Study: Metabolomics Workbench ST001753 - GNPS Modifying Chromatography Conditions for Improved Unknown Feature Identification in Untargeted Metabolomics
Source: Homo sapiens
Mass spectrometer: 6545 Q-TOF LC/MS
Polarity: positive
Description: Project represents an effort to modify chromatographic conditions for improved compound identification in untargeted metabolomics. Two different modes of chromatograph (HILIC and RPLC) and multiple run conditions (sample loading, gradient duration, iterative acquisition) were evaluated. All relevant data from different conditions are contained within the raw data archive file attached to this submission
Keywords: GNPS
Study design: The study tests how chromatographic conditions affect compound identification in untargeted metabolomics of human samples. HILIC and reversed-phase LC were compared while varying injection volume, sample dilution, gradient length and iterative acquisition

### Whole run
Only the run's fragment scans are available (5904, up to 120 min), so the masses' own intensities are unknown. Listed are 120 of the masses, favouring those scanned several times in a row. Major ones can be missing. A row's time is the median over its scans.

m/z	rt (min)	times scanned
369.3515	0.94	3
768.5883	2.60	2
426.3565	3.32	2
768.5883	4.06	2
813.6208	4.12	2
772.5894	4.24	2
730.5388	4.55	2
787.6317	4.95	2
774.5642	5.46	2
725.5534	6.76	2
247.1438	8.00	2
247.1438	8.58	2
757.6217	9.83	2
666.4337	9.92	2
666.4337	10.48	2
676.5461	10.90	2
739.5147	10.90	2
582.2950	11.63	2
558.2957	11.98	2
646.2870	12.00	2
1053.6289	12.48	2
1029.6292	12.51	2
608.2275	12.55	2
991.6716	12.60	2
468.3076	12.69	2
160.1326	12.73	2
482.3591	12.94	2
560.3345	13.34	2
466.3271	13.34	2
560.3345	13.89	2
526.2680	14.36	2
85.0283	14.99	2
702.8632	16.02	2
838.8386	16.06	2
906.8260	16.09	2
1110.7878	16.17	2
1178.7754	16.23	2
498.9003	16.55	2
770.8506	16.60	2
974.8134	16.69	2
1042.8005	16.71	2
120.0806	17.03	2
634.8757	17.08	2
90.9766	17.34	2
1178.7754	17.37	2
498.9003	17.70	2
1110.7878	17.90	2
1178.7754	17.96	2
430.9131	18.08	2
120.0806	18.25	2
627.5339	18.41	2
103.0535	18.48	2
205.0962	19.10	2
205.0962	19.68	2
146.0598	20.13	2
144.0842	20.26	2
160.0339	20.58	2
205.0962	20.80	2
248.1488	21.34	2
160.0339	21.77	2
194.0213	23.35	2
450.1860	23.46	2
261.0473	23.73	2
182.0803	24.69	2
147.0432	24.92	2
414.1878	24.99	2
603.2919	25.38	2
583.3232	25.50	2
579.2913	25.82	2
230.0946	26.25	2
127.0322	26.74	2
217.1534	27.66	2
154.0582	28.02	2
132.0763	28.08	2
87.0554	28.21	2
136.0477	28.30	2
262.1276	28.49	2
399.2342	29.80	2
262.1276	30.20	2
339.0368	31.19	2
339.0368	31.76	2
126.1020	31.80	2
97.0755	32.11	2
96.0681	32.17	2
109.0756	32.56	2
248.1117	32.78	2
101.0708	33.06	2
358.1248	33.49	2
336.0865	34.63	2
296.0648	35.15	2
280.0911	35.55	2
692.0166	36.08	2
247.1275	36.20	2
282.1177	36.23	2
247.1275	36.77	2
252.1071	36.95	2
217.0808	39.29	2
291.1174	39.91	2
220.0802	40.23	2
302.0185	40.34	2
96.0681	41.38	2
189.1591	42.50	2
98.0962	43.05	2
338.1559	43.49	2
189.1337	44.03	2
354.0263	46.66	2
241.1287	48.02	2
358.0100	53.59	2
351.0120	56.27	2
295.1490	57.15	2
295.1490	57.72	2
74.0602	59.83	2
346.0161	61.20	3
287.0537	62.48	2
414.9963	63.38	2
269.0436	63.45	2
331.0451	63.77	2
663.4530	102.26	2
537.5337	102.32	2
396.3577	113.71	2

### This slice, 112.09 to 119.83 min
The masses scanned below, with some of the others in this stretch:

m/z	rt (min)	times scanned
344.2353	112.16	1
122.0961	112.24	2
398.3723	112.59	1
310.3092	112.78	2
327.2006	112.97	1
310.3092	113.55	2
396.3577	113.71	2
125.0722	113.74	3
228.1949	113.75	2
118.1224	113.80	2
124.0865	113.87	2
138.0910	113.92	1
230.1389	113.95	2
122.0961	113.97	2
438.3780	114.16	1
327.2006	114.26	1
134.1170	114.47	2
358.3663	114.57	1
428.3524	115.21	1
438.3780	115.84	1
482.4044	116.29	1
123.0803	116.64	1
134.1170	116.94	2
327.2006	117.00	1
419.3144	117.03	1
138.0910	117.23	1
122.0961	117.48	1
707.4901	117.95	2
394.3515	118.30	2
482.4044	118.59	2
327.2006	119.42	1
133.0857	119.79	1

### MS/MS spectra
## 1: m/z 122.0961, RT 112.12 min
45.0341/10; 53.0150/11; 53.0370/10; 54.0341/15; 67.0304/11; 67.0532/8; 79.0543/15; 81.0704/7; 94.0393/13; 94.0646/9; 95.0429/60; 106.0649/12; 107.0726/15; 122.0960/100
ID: Likely formula C8H11N ([M+H]+, ion C8H12N+).

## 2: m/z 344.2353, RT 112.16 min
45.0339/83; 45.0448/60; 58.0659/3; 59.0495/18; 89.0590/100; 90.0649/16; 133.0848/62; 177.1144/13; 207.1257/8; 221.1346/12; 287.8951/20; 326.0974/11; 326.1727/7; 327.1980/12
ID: By mass alone: 89.0590 C4H9O2+, 59.0495 C3H7O+, 45.0339 C2H5O+. Often a marker: 89.0590 (polyethylene glycol unit); isomers are possible.

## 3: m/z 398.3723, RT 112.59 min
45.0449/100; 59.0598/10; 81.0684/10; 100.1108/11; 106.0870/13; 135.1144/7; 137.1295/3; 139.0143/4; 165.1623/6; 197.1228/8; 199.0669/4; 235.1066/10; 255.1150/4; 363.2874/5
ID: By mass alone: 106.0870 C4H12NO2+, 100.1108 C6H14N+, 59.0598 C2H7N2+. Ranked ion formulas (unconfirmed): C23H48N3O2+ 0.22.

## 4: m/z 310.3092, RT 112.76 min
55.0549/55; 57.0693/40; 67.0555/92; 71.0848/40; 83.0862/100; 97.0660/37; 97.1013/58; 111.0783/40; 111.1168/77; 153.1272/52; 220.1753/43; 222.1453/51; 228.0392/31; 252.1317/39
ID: The ion is C20H40NO+.
Peak assignments: 55.0549 C4H7+; 57.0693 C4H9+; 71.0848 C5H11+; 83.0862 C6H11+; 97.0660 C6H9O+; 97.1013 C7H13+; 111.1168 C8H15+; 153.1272 C10H17O+

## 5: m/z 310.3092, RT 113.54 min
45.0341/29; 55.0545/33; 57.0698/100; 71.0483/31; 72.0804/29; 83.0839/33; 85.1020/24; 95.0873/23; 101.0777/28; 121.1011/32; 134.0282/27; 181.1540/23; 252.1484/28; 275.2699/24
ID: The ion is C20H40NO+.
Peak assignments: 45.0341 C2H5O+; 55.0545 C4H7+; 57.0698 C4H9+; 71.0483 C4H7O+; 72.0804 C4H10N+; 85.1020 C6H13+; 121.1011 C9H13+

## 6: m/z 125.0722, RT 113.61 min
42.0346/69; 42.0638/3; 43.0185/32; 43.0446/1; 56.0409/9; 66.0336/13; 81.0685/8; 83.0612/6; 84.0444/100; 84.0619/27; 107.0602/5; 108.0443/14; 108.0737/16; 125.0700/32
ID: The ion is C6H9N2O+.
Peak assignments: 42.0346 C2H4N+ (loss of C4H5NO); 43.0185 C2H3O+ (loss of C4H6N2); 66.0336 C4H4N+ (loss of C2H5NO); 83.0612 C4H7N2+ (loss of C2H2O); 84.0444 C4H6NO+ (loss of C2H3N); 107.0602 C6H7N2+ (loss of H2O); 108.0443 C6H6NO+ (loss of NH3); 125.0700 C6H9N2O+ precursor

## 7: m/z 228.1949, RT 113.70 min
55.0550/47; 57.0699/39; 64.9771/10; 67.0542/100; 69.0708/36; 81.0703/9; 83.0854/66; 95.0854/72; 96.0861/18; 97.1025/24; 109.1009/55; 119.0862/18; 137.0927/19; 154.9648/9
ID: The ion is C13H26NO2+.
Peak assignments: 55.0550 C4H7+; 57.0699 C4H9+; 67.0542 C5H7+; 69.0708 C5H9+; 81.0703 C6H9+; 83.0854 C6H11+; 95.0854 C7H11+; 109.1009 C8H13+; 119.0862 C9H11+

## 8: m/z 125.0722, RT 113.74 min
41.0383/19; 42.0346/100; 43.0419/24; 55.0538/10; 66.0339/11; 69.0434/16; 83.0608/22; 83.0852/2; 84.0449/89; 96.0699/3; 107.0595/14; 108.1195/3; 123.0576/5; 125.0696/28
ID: The ion is C6H9N2O+.
Peak assignments: 41.0383 C3H5+ (loss of C3H4N2O); 42.0346 C2H4N+ (loss of C4H5NO); 55.0538 C4H7+ (loss of C2H2N2O); 66.0339 C4H4N+ (loss of C2H5NO); 83.0608 C4H7N2+ (loss of C2H2O); 84.0449 C4H6NO+ (loss of C2H3N); 107.0595 C6H7N2+ (loss of H2O); 125.0696 C6H9N2O+ precursor

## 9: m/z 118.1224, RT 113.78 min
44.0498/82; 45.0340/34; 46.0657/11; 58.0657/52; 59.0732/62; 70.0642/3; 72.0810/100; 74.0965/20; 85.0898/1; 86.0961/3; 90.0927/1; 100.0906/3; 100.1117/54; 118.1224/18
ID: Putatively N,N-Diethylethanolamine (C6H15NO, [M+H]+): CCN(CC)CCO. (Organic nitrogen compounds > Organonitrogen compounds).
Peak assignments: 44.0498 C2H6N+ (loss of C4H10O); 45.0340 C2H5O+ (loss of C4H11N); 46.0657 C2H8N+ (loss of C4H8O); 58.0657 C3H8N+ (loss of C3H8O); 70.0642 C4H8N+; 72.0810 C4H10N+ (loss of C2H6O); 74.0965 C4H12N+ (loss of C2H4O); 100.1117 C6H14N+ (loss of H2O); 118.1224 C6H16NO+ precursor

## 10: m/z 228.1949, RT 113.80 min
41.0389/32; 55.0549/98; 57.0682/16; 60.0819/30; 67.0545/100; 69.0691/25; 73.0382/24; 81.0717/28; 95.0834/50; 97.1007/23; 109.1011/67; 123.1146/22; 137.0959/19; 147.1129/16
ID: The ion is C13H26NO2+.
Peak assignments: 41.0389 C3H5+; 55.0549 C4H7+; 60.0819 C3H10N+; 67.0545 C5H7+; 69.0691 C5H9+; 97.1007 C7H13+; 109.1011 C8H13+
Structure candidates for C13H25NO2 [M+H]+, most likely first: 22% 13-aminotridec-8-enoic acid, NCCCCC=CCCCCCCC(=O)O; 17% 12-oxotridecanamide, CC(=O)CCCCCCCCCCC(N)=O; 61% other

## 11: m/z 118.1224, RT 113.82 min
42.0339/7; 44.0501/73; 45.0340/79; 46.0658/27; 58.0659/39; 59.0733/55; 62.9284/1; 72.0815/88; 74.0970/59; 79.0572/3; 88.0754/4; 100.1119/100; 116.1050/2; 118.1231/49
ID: C6H15NO, seen as [M+H]+. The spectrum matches N,N-Diethylethanolamine, CCN(CC)CCO (MSI level 2). (Organonitrogen compounds).
Peak assignments: 44.0501 C2H6N+ (loss of C4H10O); 45.0340 C2H5O+ (loss of C4H11N); 46.0658 C2H8N+ (loss of C4H8O); 58.0659 C3H8N+ (loss of C3H8O); 72.0815 C4H10N+ (loss of C2H6O); 74.0970 C4H12N+ (loss of C2H4O); 100.1119 C6H14N+ (loss of H2O); 118.1231 C6H16NO+ precursor

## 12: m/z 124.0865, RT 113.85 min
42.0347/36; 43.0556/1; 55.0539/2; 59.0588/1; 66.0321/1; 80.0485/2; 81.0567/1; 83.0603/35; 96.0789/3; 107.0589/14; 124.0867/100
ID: The ion is C6H10N3+.
Peak assignments: 42.0347 C2H4N+ (loss of C4H6N2); 55.0539 C4H7+ (loss of C2H3N3); 80.0485 C5H6N+ (loss of CH4N2); 83.0603 C4H7N2+ (loss of C2H3N); 124.0867 C6H10N3+ precursor

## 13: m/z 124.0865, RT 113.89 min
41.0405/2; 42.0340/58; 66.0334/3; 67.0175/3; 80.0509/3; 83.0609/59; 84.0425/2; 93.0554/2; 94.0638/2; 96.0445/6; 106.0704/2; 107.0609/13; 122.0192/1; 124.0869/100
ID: The ion is C6H10N3+. Possibly formed in the source.
Peak assignments: 42.0340 C2H4N+ (loss of C4H6N2); 66.0334 C4H4N+ (loss of C2H6N2); 83.0609 C4H7N2+ (loss of C2H3N); 107.0609 C6H7N2+ (loss of NH3); 124.0869 C6H10N3+ precursor

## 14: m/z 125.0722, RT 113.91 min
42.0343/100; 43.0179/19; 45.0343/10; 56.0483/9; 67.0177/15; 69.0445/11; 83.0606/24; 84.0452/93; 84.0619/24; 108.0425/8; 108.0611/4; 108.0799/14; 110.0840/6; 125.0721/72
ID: The ion is C6H9N2O+.
Peak assignments: 42.0343 C2H4N+ (loss of C4H5NO); 43.0179 C2H3O+ (loss of C4H6N2); 45.0343 C2H5O+ (loss of C4H4N2); 56.0483 C3H6N+ (loss of C3H3NO); 67.0177 C4H3O+ (loss of C2H6N2); 69.0445 C3H5N2+ (loss of C3H4O); 83.0606 C4H7N2+ (loss of C2H2O); 84.0452 C4H6NO+ (loss of C2H3N); 125.0721 C6H9N2O+ precursor

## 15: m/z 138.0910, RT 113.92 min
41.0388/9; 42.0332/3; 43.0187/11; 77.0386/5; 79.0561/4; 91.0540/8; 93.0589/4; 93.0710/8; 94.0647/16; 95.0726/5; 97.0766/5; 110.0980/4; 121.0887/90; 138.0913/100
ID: Likely formula C8H11NO ([M+H]+, ion C8H12NO+).
Peak assignments: 41.0388 C3H5+ (loss of C5H7NO); 43.0187 C2H3O+ (loss of C6H9N); 77.0386 C6H5+ (loss of C2H7NO); 91.0540 C7H7+ (loss of CH5NO); 93.0710 C7H9+ (loss of CH3NO); 94.0647 C6H8N+ (loss of C2H4O); 138.0913 C8H12NO+ precursor
Structure candidates, most likely first: 25% 2,4,6-Trimethylpyridine 1-oxide, Cc1cc(C)[n+]([O-])c(C)c1 as [M+H]+; 13% 1-hydroxy-2,4,5-trimethylpyridin-1-ium, Cc1cc(C)[n+](O)cc1C as [M]+; 9% 1-hydroxy-2,3,6-trimethylpyridin-1-ium, Cc1ccc(C)[n+](O)c1C as [M]+; 7% 1-hydroxy-2,3,4-trimethylpyridin-1-ium, Cc1cc[n+](O)c(C)c1C as [M]+; 4% 2,3,5-trimethyl-1-oxidopyridin-1-ium, Cc1cc(C)c(C)[n+]([O-])c1 as [M+H]+; 42% other

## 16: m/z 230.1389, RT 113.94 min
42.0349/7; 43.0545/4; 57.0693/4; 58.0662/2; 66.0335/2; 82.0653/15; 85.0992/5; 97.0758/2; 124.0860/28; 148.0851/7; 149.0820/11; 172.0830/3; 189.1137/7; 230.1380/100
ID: The ion is C12H16N5+. Class: Diazines.
Peak assignments: 42.0349 C2H4N+; 43.0545 C3H7+; 57.0693 C4H9+; 58.0662 C3H8N+; 66.0335 C4H4N+; 82.0653 C5H8N+; 97.0758 C5H9N2+; 124.0860 C6H10N3+; 149.0820 C7H9N4+ (loss of C5H7N); 189.1137 C10H13N4+ (loss of C2H3N); 230.1380 C12H16N5+ precursor

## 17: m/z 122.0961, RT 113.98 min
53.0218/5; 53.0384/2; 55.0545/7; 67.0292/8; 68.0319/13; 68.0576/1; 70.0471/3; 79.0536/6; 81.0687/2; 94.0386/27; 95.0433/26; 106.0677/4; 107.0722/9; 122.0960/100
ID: Likely formula C8H11N ([M+H]+, ion C8H12N+).

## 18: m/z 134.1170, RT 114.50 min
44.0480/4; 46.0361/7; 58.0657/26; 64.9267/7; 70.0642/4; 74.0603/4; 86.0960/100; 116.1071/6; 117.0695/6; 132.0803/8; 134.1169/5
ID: Likely formula C6H15NO2 ([M+H]+, ion C6H16NO2+).
Peak assignments: 58.0657 C3H8N+ (loss of C3H8O2); 70.0642 C4H8N+; 74.0603 C3H8NO+ (loss of C3H8O); 86.0960 C5H12N+ (loss of CH4O2); 116.1071 C6H14NO+ (loss of H2O); 134.1169 C6H16NO2+ precursor

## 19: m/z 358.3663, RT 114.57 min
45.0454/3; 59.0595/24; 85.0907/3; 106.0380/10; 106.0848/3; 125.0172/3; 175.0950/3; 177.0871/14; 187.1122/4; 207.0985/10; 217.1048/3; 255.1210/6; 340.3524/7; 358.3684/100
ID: By mass alone: 59.0595 C2H7N2+.

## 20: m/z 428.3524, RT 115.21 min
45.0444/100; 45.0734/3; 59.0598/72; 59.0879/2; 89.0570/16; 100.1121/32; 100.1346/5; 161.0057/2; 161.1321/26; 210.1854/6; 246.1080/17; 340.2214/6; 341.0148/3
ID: By mass alone: 161.1321 C12H17+, 100.1121 C6H14N+, 59.0598 C2H7N2+.

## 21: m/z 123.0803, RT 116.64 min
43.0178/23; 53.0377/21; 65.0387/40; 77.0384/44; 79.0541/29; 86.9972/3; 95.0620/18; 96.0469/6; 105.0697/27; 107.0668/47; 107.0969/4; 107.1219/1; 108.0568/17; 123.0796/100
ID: Likely formula C8H10O ([M+H]+, ion C8H11O+).
Peak assignments: 43.0178 C2H3O+ (loss of C6H8); 53.0377 C4H5+ (loss of C4H6O); 65.0387 C5H5+ (loss of C3H6O); 77.0384 C6H5+ (loss of C2H6O); 79.0541 C6H7+ (loss of C2H4O); 105.0697 C8H9+ (loss of H2O); 123.0796 C8H11O+ precursor

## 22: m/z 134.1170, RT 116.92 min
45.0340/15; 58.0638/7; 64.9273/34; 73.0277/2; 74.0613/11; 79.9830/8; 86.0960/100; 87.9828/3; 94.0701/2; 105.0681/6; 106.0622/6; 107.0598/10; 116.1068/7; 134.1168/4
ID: Ion formula probably C6H16NO2+. The call may need more than this one scan.
Peak assignments: 45.0340 C2H5O+ (loss of C4H11NO); 86.0960 C5H12N+ (loss of CH4O2); 116.1068 C6H14NO+ (loss of H2O); 134.1168 C6H16NO2+ precursor

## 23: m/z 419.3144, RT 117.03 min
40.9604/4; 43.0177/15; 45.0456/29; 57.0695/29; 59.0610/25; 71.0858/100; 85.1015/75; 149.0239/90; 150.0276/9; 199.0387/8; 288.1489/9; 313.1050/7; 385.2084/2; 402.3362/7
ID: By mass alone: 85.1015 C6H13+, 71.0858 C5H11+, 59.0610 C2H7N2+, 57.0695 C4H9+, 43.0177 C2H3O+. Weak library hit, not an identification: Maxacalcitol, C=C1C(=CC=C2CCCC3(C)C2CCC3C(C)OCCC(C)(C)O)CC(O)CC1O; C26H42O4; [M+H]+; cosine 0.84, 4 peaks.

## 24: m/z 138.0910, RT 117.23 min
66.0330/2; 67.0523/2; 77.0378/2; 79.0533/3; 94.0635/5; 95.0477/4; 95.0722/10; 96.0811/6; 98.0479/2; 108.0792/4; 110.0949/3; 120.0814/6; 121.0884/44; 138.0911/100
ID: Likely formula C8H11NO ([M+H]+, ion C8H12NO+).
Peak assignments: 66.0330 C4H4N+ (loss of C4H8O); 77.0378 C6H5+ (loss of C2H7NO); 79.0533 C6H7+ (loss of C2H5NO); 96.0811 C6H10N+ (loss of C2H2O); 120.0814 C8H10N+ (loss of H2O); 138.0911 C8H12NO+ precursor
Structure candidates, most likely first: 25% 2,4,6-Trimethylpyridine 1-oxide, Cc1cc(C)[n+]([O-])c(C)c1 as [M+H]+; 13% 1-hydroxy-2,4,5-trimethylpyridin-1-ium, Cc1cc(C)[n+](O)cc1C as [M]+; 9% 1-hydroxy-2,3,6-trimethylpyridin-1-ium, Cc1ccc(C)[n+](O)c1C as [M]+; 7% 1-hydroxy-2,3,4-trimethylpyridin-1-ium, Cc1cc[n+](O)c(C)c1C as [M]+; 4% 2,3,5-trimethyl-1-oxidopyridin-1-ium, Cc1cc(C)c(C)[n+]([O-])c1 as [M+H]+; 42% other

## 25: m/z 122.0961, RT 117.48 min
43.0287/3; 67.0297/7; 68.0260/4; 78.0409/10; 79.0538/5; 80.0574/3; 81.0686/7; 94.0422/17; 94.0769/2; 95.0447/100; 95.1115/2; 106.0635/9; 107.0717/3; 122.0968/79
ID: Ion formula probably C8H12N+. This ion alone may not settle the call.

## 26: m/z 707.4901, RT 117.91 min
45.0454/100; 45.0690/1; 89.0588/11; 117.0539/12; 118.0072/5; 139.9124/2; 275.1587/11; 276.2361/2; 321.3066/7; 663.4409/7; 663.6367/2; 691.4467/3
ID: By mass alone: 117.0539 C5H9O3+, 89.0588 C4H9O2+.

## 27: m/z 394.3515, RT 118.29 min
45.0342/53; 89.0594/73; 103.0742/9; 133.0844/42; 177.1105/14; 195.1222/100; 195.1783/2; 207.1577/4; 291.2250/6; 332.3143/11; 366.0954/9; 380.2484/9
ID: Likely formula C21H44O5 ([M+NH4]+, ion C21H48NO5+). Class: Organooxygen compounds.
Peak assignments: 45.0342 C2H5O+; 103.0742 C5H11O2+; 195.1222 C8H19O5+; 207.1577 C10H23O4+; 332.3143 C19H42NO3+ (loss of C2H6O2)
Structure candidates for C21H44O5 [M+NH4]+, most likely first: 9% 2-[2-[2-(2-tridecoxyethoxy)ethoxy]ethoxy]ethanol, CCCCCCCCCCCCCOCCOCCOCCOCCO; 6% 2-[2-[2-(2-tridecan-7-yloxyethoxy)ethoxy]ethoxy]ethanol, CCCCCCC(CCCCCC)OCCOCCOCCOCCO; 4% CCCCCCCCCCCC(C)OCCOCCOCCOCCO (in silico); 81% other

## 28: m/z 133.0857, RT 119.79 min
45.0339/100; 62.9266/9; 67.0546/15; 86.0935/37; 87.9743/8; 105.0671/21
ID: Ion formula probably C6H13O3+.
Peak assignments: 45.0339 C2H5O+ (loss of C4H8O2); 67.0546 C5H7+

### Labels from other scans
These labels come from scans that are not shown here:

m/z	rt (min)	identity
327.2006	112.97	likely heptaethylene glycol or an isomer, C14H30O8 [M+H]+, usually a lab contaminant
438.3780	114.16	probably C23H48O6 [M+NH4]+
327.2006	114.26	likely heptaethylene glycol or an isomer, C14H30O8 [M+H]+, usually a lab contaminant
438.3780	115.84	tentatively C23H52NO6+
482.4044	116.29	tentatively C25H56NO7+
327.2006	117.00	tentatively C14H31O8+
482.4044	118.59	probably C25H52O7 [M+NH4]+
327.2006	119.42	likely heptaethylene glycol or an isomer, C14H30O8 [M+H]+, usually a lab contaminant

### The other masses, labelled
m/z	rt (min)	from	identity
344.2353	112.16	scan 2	unknown
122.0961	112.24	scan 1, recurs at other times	probably C8H11N [M+H]+ (perhaps background, or a peak's tail)
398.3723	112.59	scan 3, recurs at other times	unknown (perhaps background, or a peak's tail)
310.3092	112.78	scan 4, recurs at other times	C20H40NO+ (perhaps background, or a peak's tail)
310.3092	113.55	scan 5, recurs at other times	C20H40NO+ (perhaps background, or a peak's tail)
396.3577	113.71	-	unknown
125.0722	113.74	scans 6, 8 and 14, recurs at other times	C6H9N2O+ (perhaps background, or a peak's tail)
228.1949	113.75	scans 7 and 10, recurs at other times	C13H26NO2+ (perhaps background, or a peak's tail)
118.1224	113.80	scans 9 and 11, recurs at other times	putatively N,N-Diethylethanolamine, C6H15NO [M+H]+, usually a lab contaminant (perhaps background, or a peak's tail)
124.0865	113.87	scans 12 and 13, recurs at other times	C6H10N3+ (perhaps background, or a peak's tail)
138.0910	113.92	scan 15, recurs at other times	probably C8H11NO [M+H]+ (perhaps background, or a peak's tail)
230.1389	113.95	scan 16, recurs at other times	C12H16N5+ (perhaps background, or a peak's tail)
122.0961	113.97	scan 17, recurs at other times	probably C8H11N [M+H]+ (perhaps background, or a peak's tail)
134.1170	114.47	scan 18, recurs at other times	probably C6H15NO2 [M+H]+ (perhaps background, or a peak's tail)
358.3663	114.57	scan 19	unknown
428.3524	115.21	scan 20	unknown
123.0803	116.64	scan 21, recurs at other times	probably C8H10O [M+H]+ (perhaps background, or a peak's tail)
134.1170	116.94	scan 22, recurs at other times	tentatively C6H16NO2+ (perhaps background, or a peak's tail)
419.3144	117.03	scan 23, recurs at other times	unknown (perhaps background, or a peak's tail)
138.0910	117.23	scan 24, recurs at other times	probably C8H11NO [M+H]+ (perhaps background, or a peak's tail)
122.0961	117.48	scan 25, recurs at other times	tentatively C8H12N+ (perhaps background, or a peak's tail)
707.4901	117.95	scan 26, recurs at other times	unknown (perhaps background, or a peak's tail)
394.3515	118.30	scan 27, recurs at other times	probably C21H44O5 [M+NH4]+ (perhaps background, or a peak's tail)
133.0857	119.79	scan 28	tentatively C6H13O3+